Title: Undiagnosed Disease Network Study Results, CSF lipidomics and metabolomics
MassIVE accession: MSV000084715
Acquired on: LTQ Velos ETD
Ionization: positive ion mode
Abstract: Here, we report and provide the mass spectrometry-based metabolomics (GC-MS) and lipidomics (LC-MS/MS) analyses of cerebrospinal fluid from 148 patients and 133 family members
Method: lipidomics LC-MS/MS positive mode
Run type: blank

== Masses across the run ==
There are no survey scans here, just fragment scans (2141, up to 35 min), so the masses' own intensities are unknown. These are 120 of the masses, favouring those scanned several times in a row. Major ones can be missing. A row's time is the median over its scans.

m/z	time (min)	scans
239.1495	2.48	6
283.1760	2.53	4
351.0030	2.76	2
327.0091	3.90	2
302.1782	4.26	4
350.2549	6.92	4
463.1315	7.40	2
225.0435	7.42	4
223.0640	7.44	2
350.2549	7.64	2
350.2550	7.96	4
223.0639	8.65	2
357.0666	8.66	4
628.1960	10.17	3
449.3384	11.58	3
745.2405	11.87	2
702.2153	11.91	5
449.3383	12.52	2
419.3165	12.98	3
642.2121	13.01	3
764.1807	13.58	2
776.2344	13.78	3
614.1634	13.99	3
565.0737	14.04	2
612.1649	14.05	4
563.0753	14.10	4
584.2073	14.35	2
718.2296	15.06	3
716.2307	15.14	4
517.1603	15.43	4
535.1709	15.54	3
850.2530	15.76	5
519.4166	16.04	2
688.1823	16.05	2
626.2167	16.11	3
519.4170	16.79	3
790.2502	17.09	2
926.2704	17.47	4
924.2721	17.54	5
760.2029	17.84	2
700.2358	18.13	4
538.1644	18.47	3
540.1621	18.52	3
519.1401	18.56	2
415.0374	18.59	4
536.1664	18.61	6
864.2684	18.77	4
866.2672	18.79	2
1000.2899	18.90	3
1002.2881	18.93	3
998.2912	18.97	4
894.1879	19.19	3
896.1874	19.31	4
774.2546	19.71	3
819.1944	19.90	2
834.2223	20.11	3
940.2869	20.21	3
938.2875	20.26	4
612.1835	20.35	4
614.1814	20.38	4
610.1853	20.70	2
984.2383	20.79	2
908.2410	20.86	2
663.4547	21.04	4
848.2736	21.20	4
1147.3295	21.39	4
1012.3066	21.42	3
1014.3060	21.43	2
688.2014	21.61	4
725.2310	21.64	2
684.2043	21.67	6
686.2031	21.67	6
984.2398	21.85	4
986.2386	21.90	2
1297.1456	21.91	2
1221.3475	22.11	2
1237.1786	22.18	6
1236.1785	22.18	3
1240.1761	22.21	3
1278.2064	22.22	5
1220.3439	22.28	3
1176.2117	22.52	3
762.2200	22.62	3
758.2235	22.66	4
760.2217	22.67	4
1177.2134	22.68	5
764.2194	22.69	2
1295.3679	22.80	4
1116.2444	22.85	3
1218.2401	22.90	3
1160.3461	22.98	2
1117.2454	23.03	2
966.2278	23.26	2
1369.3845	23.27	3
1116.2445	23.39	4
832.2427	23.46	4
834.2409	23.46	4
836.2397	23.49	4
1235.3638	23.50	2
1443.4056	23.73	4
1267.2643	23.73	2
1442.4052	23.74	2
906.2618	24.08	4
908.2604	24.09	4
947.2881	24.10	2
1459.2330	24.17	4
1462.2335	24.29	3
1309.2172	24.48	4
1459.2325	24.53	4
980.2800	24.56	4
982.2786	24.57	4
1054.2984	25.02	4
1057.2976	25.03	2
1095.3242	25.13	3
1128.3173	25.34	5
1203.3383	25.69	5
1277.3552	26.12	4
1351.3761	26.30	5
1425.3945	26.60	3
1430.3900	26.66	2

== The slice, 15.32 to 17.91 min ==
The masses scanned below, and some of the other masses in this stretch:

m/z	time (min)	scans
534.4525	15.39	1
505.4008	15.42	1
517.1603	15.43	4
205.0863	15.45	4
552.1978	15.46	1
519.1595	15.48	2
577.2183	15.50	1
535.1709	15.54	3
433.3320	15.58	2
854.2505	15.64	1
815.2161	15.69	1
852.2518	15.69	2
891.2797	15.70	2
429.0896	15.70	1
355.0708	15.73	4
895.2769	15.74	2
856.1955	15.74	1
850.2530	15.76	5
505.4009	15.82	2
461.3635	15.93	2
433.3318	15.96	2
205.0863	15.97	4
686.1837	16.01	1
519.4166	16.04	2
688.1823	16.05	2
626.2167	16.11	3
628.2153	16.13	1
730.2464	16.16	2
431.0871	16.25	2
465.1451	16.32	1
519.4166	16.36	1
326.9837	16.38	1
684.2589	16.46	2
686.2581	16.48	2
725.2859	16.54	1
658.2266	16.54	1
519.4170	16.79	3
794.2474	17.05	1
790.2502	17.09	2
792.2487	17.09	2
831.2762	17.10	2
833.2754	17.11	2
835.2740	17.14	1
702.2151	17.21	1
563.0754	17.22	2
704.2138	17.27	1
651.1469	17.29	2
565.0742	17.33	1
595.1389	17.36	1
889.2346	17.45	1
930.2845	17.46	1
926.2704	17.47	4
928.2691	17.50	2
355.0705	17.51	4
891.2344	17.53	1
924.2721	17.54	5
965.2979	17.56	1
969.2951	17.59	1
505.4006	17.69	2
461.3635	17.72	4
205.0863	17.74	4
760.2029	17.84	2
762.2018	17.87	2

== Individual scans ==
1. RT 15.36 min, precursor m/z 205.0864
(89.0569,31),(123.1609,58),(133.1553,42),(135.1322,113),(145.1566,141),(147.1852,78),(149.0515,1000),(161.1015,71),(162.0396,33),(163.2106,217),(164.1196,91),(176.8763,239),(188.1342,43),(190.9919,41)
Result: Ion formula probably C12H13O3+. This scan alone may not settle the call. Much of the strong signal is not assigned to this ion.

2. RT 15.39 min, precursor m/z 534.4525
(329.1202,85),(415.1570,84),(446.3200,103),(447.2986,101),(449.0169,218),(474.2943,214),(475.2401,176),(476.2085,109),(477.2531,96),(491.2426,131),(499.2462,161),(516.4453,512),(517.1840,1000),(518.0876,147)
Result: Ion formula probably C33H60NO4+. This scan alone may not settle the call. Much of the strong signal is not assigned to this ion.

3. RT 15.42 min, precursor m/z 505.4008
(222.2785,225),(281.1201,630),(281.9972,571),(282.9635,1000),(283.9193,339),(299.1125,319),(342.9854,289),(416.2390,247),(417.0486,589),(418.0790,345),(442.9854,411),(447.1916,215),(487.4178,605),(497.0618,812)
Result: Ion formula probably C30H53N2O4+. This scan alone may not settle the call. Much of the strong signal is not assigned to this ion.

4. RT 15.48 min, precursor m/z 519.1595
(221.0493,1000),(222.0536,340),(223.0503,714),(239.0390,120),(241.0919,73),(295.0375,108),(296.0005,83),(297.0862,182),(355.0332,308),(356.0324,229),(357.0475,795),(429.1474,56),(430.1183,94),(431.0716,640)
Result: Reads as siloxane background ion. This scan alone may not settle the call. (p = 0.93)

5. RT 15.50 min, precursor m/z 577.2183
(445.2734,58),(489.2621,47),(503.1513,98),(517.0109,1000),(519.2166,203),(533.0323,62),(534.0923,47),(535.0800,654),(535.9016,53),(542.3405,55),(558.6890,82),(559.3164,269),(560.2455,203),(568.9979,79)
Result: Reads as siloxane background ion. This scan alone may not settle the call. (p = 0.90)

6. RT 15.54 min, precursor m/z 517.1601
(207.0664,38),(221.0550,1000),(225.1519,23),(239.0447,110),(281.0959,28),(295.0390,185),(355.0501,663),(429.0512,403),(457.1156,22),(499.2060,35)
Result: Reads as siloxane background ion. This scan alone may not settle the call. (p = 0.93)

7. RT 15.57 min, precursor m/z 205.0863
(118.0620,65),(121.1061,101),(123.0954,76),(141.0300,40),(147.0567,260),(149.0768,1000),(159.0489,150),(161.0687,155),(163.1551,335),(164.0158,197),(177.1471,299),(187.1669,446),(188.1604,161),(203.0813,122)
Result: Ion formula probably C12H13O3+. This scan alone may not settle the call. Much of the strong signal is not assigned to this ion.

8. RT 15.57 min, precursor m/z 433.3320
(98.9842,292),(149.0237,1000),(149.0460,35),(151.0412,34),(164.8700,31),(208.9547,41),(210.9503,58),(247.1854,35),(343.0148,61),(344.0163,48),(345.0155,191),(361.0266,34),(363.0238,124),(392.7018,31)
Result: Ion formula probably C27H45O4+. This scan alone may not settle the call. (p = 0.73).
Ranked candidates for C27H44O4 [M+H]+: 2-O-decyl 1-O-nonyl benzene-1,2-dicarboxylate, CCCCCCCCCCOC(=O)c1ccccc1C(=O)OCCCCCCCCC 0.11; something else 0.89
Annotated peaks: 149.0237 C8H5O3+

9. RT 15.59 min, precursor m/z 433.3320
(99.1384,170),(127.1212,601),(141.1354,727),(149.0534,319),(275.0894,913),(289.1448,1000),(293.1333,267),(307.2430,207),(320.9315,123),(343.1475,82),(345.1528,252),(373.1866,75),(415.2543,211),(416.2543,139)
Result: Ion formula probably C27H45O4+. This scan alone may not settle the call. Much of the strong signal is not assigned to this ion.

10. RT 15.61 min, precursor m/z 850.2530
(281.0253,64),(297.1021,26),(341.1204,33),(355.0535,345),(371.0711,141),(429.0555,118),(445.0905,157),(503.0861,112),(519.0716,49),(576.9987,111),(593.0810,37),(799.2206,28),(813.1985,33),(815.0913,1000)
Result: Reads as siloxane background ion. This scan alone may not settle the call. (p = 0.93)

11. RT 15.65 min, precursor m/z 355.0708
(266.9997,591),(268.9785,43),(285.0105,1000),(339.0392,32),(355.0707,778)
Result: Reads as siloxane background ion. (p = 0.95)

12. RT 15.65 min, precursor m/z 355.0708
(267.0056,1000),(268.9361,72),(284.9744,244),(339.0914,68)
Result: Reads as siloxane background ion. (p = 0.95)

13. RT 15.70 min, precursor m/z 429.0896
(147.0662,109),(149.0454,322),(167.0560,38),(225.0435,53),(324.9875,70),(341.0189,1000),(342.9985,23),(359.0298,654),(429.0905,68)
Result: Reads as siloxane background ion. (p = 0.95)

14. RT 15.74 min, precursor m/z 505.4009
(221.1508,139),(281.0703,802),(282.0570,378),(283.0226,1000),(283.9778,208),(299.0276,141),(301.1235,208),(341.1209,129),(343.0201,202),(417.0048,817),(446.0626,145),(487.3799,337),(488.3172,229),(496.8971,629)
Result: Ion formula probably C30H53N2O4+. This scan alone may not settle the call. Much of the strong signal is not assigned to this ion.

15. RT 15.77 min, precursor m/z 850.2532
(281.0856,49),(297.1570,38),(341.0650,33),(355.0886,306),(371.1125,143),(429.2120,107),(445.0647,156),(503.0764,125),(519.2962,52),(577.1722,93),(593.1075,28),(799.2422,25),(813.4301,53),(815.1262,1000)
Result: Reads as siloxane background ion. This scan alone may not settle the call. (p = 0.93)

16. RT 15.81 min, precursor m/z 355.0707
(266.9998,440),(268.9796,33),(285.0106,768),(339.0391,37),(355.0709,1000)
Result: Reads as siloxane background ion. (p = 0.95)

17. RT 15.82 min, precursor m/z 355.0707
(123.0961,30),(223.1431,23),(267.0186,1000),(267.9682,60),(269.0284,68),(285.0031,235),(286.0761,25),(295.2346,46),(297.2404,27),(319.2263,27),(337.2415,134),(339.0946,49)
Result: Reads as siloxane background ion. This scan alone may not settle the call. (p = 0.93)

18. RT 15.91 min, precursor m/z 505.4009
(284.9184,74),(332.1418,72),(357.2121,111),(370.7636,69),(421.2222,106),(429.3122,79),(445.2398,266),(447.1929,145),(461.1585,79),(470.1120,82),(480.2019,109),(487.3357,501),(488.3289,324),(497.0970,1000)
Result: Ion formula probably C30H53N2O4+. This scan alone may not settle the call. Much of the strong signal is not assigned to this ion.

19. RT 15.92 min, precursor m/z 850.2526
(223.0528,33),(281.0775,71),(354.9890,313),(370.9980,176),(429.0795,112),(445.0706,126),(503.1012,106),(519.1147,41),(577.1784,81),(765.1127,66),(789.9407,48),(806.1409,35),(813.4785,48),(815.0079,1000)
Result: Reads as siloxane background ion. This scan alone may not settle the call. (p = 0.93)

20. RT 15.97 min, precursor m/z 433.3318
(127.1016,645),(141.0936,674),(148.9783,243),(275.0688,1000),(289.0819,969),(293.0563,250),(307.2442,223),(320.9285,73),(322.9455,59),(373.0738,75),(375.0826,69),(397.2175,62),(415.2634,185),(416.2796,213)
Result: Ion formula probably C27H45O4+. This scan alone may not settle the call. Much of the strong signal is not assigned to this ion.

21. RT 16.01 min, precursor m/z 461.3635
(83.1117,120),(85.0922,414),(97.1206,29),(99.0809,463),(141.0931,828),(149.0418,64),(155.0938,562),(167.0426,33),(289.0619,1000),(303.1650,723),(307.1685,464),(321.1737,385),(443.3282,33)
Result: Ion formula C29H49O4+; adduct and structure open. This scan alone may not settle the call. Much of the strong signal is not assigned to this ion.

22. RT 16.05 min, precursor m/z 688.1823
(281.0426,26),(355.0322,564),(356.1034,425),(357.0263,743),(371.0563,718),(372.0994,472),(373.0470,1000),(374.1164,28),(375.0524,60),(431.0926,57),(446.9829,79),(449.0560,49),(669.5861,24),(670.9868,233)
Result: Reads as siloxane background ion. This scan alone may not settle the call. (p = 0.93)

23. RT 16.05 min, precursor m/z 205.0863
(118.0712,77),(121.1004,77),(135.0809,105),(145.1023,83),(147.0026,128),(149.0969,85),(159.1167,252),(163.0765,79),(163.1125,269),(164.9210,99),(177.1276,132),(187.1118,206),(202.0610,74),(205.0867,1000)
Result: Ion formula probably C12H13O3+. This scan alone may not settle the call.

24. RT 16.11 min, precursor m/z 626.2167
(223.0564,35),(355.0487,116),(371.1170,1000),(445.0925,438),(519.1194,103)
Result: Reads as siloxane background ion. This scan alone may not settle the call. (p = 0.93)

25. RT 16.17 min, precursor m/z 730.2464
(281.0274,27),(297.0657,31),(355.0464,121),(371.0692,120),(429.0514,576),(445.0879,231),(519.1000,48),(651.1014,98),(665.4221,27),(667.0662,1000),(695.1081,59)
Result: Reads as siloxane background ion. This scan alone may not settle the call. (p = 0.93)

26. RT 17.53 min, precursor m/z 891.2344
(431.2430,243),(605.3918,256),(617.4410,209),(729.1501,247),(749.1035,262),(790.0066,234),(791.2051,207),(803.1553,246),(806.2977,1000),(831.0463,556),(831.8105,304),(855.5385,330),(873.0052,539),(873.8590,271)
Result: Ion formula probably C42H44NaO20+. This scan alone may not settle the call. Much of the strong signal is not assigned to this ion.

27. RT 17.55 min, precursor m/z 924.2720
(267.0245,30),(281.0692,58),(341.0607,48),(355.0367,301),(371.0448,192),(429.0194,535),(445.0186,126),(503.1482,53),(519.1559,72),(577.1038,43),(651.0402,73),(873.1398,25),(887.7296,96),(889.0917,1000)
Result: Reads as siloxane background ion. This scan alone may not settle the call. (p = 0.93)

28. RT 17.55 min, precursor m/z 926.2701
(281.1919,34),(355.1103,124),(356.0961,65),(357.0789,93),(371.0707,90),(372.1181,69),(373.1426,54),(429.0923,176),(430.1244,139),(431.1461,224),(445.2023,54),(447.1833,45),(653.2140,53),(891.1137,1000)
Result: Reads as siloxane background ion. This scan alone may not settle the call. (p = 0.93)

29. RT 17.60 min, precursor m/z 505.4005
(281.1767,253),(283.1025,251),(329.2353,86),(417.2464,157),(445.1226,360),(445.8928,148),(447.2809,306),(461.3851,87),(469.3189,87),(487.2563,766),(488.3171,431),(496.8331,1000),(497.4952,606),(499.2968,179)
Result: Ion formula probably C30H53N2O4+. This scan alone may not settle the call. Much of the strong signal is not assigned to this ion.

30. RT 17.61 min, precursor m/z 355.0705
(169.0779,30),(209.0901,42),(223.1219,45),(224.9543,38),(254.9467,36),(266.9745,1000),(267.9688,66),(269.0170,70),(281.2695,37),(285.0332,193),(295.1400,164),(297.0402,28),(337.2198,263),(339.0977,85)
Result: Reads as siloxane background ion. This scan alone may not settle the call. (p = 0.93)

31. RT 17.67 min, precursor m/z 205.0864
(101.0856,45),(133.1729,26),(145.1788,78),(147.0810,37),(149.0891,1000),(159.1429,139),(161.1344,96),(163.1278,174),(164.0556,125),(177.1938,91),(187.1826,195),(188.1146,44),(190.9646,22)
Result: Ion formula C12H13O3+; adduct and structure open. This scan alone may not settle the call. Much of the strong signal is not assigned to this ion.

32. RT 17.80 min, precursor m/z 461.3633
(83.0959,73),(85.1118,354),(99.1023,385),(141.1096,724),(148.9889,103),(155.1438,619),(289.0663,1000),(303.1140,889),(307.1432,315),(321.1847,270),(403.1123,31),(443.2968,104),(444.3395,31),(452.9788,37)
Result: Ion formula C29H49O4+; adduct and structure open. This scan alone may not settle the call. Much of the strong signal is not assigned to this ion.

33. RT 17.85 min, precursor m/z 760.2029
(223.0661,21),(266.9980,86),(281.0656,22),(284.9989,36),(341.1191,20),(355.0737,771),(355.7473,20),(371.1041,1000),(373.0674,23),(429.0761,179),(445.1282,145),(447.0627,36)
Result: Reads as siloxane background ion. This scan alone may not settle the call. (p = 0.93)

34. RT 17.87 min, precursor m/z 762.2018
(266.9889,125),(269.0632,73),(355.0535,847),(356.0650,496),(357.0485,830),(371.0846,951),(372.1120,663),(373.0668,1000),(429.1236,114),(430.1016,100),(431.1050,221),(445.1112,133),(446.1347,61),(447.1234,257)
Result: Reads as siloxane background ion. This scan alone may not settle the call. (p = 0.93)

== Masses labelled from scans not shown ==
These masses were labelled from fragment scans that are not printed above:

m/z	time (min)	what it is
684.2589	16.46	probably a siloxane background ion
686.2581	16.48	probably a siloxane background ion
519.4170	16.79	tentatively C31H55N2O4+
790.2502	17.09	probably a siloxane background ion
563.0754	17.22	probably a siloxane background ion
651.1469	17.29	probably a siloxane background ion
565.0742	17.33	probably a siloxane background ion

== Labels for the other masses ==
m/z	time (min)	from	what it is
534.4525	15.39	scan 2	tentatively C33H60NO4+ (the spectrum may be mixed)
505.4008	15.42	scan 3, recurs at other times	tentatively C30H53N2O4+ (the spectrum may be mixed) (perhaps background, or a peak's tail)
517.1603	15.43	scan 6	probably a siloxane background ion
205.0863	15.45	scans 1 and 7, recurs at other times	tentatively C12H13O3+ (the spectrum may be mixed) (perhaps background, or a peak's tail)
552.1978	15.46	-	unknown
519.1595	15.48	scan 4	probably a siloxane background ion
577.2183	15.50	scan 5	probably a siloxane background ion
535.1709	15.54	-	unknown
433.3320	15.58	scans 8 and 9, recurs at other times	tentatively C27H45O4+ (perhaps background, or a peak's tail)
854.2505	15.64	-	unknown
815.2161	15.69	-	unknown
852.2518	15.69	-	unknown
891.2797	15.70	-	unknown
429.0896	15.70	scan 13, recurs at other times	probably a siloxane background ion (perhaps background, or a peak's tail)
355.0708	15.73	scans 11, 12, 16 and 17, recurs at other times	probably a siloxane background ion (perhaps background, or a peak's tail)
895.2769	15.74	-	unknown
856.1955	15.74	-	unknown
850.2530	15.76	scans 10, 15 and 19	probably a siloxane background ion
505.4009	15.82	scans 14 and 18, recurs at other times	tentatively C30H53N2O4+ (the spectrum may be mixed) (perhaps background, or a peak's tail)
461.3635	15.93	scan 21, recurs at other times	probably C29H49O4+ (the spectrum may be mixed) (perhaps background, or a peak's tail)
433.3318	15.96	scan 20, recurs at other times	tentatively C27H45O4+ (the spectrum may be mixed) (perhaps background, or a peak's tail)
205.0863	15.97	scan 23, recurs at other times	tentatively C12H13O3+ (perhaps background, or a peak's tail)
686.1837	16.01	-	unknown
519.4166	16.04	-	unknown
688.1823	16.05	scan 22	probably a siloxane background ion
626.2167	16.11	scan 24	probably a siloxane background ion
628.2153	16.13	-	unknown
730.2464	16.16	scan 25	probably a siloxane background ion
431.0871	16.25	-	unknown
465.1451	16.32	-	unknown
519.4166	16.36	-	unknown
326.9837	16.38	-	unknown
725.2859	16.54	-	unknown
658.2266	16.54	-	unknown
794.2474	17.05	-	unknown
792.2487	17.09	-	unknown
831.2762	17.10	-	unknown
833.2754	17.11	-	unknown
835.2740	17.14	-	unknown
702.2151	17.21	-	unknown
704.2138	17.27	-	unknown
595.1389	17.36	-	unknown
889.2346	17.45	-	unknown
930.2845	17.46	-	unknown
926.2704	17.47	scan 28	probably a siloxane background ion
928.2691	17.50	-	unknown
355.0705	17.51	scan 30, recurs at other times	probably a siloxane background ion (perhaps background, or a peak's tail)
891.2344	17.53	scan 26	tentatively C42H44NaO20+ (the spectrum may be mixed)
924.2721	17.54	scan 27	probably a siloxane background ion
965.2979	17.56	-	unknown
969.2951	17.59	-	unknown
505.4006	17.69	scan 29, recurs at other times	tentatively C30H53N2O4+ (the spectrum may be mixed) (perhaps background, or a peak's tail)
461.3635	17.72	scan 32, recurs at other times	probably C29H49O4+ (the spectrum may be mixed) (perhaps background, or a peak's tail)
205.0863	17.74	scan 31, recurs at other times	probably C12H13O3+ (the spectrum may be mixed) (perhaps background, or a peak's tail)
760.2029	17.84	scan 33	probably a siloxane background ion
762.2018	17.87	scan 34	probably a siloxane background ion